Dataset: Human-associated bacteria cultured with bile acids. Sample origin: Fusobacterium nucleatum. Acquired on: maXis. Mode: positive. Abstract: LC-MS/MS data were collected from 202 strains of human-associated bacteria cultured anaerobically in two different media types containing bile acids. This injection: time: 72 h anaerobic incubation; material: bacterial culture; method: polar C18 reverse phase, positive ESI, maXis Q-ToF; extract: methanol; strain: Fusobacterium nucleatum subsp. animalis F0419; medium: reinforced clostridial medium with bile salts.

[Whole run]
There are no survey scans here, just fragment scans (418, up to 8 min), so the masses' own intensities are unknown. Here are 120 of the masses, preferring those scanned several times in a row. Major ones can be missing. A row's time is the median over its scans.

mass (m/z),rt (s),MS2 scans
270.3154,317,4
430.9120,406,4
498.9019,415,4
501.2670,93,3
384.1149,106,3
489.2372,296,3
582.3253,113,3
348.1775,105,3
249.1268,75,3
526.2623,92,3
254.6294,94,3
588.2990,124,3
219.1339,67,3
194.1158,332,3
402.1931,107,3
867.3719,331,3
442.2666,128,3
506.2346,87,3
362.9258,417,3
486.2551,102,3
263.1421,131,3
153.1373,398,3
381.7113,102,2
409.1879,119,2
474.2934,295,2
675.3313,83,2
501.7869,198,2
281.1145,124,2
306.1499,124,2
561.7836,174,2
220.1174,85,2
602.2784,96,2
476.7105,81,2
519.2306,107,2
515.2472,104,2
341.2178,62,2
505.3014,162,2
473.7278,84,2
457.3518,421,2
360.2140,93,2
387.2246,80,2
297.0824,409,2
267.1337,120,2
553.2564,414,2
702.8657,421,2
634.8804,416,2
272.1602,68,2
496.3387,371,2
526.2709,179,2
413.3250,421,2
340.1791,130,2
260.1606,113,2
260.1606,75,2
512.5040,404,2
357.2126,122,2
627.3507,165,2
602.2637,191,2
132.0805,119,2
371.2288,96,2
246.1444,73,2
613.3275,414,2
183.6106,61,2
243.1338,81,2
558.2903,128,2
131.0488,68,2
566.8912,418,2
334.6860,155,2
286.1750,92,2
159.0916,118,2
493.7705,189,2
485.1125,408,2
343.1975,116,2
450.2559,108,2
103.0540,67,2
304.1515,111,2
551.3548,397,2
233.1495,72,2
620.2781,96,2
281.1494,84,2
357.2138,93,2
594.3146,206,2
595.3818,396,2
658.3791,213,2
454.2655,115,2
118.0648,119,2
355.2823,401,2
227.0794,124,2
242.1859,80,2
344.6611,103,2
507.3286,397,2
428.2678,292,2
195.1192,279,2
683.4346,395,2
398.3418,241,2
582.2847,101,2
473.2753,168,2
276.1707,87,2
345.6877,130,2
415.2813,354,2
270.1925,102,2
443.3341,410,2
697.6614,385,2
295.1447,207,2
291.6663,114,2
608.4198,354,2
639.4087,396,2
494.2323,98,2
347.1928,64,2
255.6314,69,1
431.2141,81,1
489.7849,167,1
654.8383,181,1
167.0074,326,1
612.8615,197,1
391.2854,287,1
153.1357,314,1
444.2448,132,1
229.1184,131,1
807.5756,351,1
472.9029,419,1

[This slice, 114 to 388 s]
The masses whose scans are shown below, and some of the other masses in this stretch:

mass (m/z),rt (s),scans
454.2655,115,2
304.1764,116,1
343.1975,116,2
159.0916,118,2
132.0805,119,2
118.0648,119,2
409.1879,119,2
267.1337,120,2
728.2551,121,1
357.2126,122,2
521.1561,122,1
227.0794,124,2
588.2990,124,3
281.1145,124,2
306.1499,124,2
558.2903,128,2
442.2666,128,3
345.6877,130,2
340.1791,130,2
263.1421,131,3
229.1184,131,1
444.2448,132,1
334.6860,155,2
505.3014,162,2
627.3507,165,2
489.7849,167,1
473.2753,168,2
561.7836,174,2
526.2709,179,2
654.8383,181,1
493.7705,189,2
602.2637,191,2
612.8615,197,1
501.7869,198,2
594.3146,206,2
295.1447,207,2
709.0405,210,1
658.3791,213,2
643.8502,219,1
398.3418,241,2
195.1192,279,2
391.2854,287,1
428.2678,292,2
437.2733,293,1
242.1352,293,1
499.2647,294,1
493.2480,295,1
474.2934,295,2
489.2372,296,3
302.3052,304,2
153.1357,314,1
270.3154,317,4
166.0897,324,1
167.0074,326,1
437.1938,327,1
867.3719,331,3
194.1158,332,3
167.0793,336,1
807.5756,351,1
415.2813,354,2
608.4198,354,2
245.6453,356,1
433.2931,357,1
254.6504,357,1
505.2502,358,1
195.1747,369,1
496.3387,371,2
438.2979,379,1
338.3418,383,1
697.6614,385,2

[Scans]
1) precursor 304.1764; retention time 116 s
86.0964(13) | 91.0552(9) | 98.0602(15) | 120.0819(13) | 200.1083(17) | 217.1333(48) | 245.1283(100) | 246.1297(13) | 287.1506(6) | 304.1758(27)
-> [M+H]+ of C15H21N5O2; probably N=C(N)NCCCC1NC(=O)C(Cc2ccccc2)NC1=O or a near isomer. Class: Carboxylic acids and derivatives.
Assigned peaks: 304.1758 C15H22N5O2+ precursor; 287.1506 C15H19N4O2+; 245.1283 C14H17N2O2+; 217.1333 C13H17N2O+; 98.0602 C5H8NO+; 86.0964 C5H12N+

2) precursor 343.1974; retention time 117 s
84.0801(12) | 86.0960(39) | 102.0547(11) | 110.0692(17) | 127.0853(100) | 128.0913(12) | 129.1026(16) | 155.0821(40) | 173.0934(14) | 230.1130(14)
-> Tentative composition C15H27N4O5+.

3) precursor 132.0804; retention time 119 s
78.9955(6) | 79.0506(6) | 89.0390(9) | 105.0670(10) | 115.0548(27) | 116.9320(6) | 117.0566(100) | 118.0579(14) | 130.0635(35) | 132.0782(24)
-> Ion formula C9H10N+; adduct and structure open. A better scan would help confirm this.
Assigned peaks: 117.0566 C8H7N+•; 115.0548 C9H7+; 89.0390 C7H5+

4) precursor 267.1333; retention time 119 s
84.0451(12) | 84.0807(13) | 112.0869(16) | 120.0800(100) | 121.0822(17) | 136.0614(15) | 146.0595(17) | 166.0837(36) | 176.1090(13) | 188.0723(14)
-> Tentative composition C13H19N2O4+. Class: Carboxylic acids and derivatives.
Ranked candidates for C13H18N2O4 [M+H]+: H-Thr-Phe-OH, CC(O)C(N)C(=O)NC(Cc1ccccc1)C(=O)O (0.15); something else (0.85)
Assigned peaks: 146.0595 C9H8NO+; 136.0614 C4H10NO4+; 120.0800 C8H10N+; 84.0807 C5H10N+; 84.0451 C4H6NO+

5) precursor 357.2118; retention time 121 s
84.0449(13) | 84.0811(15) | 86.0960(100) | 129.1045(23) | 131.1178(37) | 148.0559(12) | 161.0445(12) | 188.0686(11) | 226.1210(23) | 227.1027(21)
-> C16H29N4O5+; most likely C16H28N4O5 as [M+H]+. No structure assigned. A better scan would help confirm this.
Assigned peaks: 227.1027 C10H15N2O4+; 161.0445 C6H9O5+; 131.1178 C6H15N2O+; 86.0960 C5H12N+; 84.0811 C5H10N+; 84.0449 C4H6NO+

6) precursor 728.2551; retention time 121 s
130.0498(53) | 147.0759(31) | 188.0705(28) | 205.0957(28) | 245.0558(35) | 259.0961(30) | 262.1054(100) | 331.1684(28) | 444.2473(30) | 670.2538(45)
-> By mass alone: 147.0759 C5H11N2O3+, 130.0498 C5H8NO3+. No formula scored well. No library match.

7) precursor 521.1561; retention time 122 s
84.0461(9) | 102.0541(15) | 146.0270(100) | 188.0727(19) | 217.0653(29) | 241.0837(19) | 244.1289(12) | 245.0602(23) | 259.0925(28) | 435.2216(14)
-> By mass alone: 102.0541 C4H8NO2+. No formula scored well. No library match.

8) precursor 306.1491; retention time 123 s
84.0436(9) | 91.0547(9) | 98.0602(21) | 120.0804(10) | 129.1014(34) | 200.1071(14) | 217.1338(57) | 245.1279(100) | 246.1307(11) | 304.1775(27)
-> Tentative composition C12H24N3O4S+. A better scan would help confirm this.

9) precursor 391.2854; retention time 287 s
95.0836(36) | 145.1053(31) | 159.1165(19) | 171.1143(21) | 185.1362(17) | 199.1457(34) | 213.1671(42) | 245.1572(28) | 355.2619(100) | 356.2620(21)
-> Ion formula C24H39O4+; adduct and structure open. Much of the strong signal is not assigned to this ion.

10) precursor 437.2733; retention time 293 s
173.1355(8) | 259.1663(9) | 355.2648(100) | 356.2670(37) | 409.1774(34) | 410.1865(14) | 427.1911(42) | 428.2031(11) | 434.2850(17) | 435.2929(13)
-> Tentative composition C25H41O4S+. A better scan would help confirm this. Much of the strong signal is not assigned to this ion.

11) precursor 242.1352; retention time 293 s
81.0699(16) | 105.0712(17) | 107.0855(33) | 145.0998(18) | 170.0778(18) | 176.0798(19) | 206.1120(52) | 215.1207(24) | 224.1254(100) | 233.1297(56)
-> Losses from the precursor: H2O to 224.1254. No formula scored well. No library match.

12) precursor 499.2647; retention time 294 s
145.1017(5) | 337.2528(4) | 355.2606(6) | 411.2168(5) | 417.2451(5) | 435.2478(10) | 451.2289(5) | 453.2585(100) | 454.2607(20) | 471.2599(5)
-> Tentative composition C27H40NaO7+. A better scan would help confirm this.
Assigned peaks: 453.2585 C26H38NaO5+; 411.2168 C25H31O5+; 355.2606 C22H36NaO2+; 337.2528 C24H33O+; 145.1017 C11H13+

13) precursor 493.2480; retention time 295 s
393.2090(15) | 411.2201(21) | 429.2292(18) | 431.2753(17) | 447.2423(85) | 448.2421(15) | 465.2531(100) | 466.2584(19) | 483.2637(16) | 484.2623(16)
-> Tentative composition C27H33N4O5+. A better scan would help confirm this.

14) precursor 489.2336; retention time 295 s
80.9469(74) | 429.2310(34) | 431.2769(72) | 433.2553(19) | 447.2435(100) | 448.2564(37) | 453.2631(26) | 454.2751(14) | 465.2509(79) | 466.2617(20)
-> No formula scored well. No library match.

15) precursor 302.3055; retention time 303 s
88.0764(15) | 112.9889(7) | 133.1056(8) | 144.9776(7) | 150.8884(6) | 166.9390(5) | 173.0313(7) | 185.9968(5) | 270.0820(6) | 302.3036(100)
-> Ion formula C18H40NO2+; adduct and structure open.

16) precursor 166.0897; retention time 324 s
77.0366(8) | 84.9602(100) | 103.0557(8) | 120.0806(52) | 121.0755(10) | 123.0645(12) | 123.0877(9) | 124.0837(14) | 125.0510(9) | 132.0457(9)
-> No formula scored well. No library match.

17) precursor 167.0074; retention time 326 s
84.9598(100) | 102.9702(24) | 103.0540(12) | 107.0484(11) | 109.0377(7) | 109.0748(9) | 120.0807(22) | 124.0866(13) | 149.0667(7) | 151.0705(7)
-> No formula scored well. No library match.

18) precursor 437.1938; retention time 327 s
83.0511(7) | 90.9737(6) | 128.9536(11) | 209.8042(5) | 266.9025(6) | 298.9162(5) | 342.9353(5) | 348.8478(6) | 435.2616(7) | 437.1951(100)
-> Tentative composition C24H30NaO6+. A better scan would help confirm this.

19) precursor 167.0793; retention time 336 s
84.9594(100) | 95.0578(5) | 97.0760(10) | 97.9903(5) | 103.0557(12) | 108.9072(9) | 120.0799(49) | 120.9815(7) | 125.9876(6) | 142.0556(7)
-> By mass alone: 120.0799 C8H10N+, 97.0760 C5H9N2+. Possible markers: 120.0799 (phenylalanine immonium). No formula scored well. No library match.

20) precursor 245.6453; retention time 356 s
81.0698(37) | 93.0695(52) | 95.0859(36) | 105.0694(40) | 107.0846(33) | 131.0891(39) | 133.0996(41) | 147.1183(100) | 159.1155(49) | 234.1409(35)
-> No formula scored well. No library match.

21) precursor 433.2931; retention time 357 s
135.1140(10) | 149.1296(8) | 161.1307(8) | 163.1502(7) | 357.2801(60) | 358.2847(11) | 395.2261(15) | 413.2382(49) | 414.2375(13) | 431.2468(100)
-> Ion formula C24H42NaO5+; adduct and structure open. Another ion of the same compound would help confirm this. Much of the strong signal is not assigned to this ion.

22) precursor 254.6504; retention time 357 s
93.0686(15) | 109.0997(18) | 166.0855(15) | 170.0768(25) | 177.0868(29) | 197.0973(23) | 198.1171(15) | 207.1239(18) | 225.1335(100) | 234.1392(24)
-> No formula scored well. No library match.

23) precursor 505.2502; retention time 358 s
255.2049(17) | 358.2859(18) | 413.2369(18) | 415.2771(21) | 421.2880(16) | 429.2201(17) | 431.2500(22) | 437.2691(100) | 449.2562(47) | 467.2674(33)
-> Tentative composition C25H37N4O5S+. A better scan would help confirm this.

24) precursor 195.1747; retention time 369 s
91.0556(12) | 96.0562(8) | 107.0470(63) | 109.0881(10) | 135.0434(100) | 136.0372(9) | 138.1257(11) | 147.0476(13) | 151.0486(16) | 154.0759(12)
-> Ion formula C13H23O+; adduct and structure open. A better scan would help confirm this. Much of the strong signal is not assigned to this ion.

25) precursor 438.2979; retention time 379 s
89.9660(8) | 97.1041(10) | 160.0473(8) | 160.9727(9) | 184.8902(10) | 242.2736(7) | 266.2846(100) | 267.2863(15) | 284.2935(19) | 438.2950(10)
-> A weak lead: LPE O-16:1, C21H44NO6P, [M+H]+.
Assigned peaks: 438.2950 C21H45NO6P+ precursor; 284.2935 C18H38NO+; 266.2846 C18H36N+

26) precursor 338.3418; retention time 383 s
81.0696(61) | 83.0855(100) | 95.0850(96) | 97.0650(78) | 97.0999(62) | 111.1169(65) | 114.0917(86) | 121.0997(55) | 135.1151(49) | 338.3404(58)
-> A weak lead: FA 22:1 amide, C22H43NO, [M+H]+.
Assigned peaks: 338.3404 C22H44NO+ precursor; 114.0917 C6H12NO+; 111.1169 C8H15+; 97.0650 C6H9O+; 95.0850 C7H11+; 83.0855 C6H11+; 81.0696 C6H9+

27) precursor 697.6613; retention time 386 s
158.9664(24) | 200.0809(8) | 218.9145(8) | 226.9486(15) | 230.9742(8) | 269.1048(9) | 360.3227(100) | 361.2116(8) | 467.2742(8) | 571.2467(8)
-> Comes out with scan 26, and together they fit one molecule, C22H43NO, as [M+H]+ there and [2M+Na]+ here. The ion is then C44H86N2NaO2+.
Assigned peaks: 360.3227 C22H43NNaO+

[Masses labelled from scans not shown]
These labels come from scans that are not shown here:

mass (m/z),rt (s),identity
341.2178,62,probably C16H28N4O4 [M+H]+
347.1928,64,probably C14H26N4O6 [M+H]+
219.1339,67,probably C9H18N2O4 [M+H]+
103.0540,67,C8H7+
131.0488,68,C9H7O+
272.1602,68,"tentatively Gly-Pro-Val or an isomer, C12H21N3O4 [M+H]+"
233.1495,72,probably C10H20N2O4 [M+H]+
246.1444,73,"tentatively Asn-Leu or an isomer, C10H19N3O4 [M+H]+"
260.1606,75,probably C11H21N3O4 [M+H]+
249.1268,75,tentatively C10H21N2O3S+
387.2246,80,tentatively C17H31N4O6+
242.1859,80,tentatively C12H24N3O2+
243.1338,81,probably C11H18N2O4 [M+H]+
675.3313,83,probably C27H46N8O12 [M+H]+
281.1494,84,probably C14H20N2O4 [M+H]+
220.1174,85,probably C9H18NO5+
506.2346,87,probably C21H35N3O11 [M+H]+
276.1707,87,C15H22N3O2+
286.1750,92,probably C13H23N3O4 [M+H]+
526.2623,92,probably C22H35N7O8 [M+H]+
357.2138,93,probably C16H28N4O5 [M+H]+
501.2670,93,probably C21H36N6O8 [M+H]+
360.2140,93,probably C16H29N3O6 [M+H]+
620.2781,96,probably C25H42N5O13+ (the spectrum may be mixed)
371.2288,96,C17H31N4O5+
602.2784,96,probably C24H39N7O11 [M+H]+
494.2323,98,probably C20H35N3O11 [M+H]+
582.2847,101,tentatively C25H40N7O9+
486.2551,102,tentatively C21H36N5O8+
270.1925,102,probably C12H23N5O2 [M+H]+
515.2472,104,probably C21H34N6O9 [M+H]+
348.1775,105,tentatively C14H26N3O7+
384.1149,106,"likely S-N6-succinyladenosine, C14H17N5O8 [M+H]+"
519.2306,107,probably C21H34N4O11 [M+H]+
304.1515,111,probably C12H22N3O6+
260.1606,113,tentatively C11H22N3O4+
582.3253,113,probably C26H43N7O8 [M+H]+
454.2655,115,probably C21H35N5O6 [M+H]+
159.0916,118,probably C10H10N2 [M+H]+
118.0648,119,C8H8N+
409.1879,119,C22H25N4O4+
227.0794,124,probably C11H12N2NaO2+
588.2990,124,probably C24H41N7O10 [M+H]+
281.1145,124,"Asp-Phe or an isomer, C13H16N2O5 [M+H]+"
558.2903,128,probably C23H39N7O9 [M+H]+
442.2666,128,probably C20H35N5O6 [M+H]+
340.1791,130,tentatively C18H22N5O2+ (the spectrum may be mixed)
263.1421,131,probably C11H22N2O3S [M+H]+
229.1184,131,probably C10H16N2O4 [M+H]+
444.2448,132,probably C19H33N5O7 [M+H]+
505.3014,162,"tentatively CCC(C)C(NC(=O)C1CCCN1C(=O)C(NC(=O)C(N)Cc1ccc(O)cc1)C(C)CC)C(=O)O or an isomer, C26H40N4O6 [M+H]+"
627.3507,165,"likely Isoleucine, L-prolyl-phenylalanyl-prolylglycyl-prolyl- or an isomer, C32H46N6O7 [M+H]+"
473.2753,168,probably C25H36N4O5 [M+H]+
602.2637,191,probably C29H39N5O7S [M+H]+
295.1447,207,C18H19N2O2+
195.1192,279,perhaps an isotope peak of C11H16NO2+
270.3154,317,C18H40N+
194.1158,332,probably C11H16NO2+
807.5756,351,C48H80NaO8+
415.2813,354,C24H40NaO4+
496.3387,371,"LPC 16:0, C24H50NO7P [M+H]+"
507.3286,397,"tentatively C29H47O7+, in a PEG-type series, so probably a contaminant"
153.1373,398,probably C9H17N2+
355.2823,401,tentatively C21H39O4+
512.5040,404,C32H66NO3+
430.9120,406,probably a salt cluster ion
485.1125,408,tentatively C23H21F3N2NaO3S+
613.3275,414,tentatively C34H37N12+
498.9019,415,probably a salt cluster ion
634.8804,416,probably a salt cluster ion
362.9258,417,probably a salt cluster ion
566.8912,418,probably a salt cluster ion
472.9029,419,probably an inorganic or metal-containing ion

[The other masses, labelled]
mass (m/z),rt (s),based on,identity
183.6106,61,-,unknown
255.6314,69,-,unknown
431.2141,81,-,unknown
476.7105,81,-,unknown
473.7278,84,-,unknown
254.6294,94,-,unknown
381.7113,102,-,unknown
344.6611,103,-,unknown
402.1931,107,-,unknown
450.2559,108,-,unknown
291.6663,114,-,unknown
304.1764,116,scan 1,"likely N=C(N)NCCCC1NC(=O)C(Cc2ccccc2)NC1=O or an isomer, C15H21N5O2 [M+H]+"
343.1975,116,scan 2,tentatively C15H27N4O5+
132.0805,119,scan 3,probably C9H10N+
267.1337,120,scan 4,tentatively C13H19N2O4+
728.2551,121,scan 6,unknown
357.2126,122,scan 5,probably C16H28N4O5 [M+H]+
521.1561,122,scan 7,unknown
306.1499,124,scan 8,tentatively C12H24N3O4S+
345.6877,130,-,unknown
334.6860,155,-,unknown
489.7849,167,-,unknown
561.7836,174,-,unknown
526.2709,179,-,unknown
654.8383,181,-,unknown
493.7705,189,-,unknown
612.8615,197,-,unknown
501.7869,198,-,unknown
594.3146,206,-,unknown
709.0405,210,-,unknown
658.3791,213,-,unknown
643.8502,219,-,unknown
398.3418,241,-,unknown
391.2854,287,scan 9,probably C24H39O4+ (the spectrum may be mixed)
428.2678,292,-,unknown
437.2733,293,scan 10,tentatively C25H41O4S+ (the spectrum may be mixed)
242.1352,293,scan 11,unknown
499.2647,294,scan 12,tentatively C27H40NaO7+
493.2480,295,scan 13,tentatively C27H33N4O5+
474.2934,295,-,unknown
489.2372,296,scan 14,unknown
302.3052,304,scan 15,probably C18H40NO2+
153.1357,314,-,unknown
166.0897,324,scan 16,unknown
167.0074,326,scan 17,unknown
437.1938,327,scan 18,tentatively C24H30NaO6+
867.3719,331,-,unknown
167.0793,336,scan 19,unknown
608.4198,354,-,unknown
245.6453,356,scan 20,unknown
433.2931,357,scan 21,probably C24H42NaO5+ (the spectrum may be mixed)
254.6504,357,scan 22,unknown
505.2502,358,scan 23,tentatively C25H37N4O5S+
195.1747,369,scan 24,probably C13H23O+ (the spectrum may be mixed)
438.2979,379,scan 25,"tentatively LPE O-16:1, C21H44NO6P [M+H]+"
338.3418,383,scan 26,"tentatively FA 22:1 amide, C22H43NO [M+H]+, usually a lab contaminant"
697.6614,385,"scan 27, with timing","probably [2M+Na]+ of the molecule that gives 338.3418 (tentatively FA 22:1 amide), usually a lab contaminant"
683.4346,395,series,"probably an ethoxylated polymer, in a series with steps of C2H4O"
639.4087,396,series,"probably an ethoxylated polymer, in a series with steps of C2H4O"
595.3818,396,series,"probably an ethoxylated polymer, in a series with steps of C2H4O"
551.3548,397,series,"probably an ethoxylated polymer, in a series with steps of C2H4O"
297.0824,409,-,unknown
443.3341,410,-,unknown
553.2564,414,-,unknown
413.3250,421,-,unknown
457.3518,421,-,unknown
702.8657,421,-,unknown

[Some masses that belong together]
- At 383 s, 2 masses probably come from one molecule, tentatively FA 22:1 amide (C22H43NO), usually a lab contaminant: 338.3418 [M+H]+ and 697.6614 [2M+Na]+.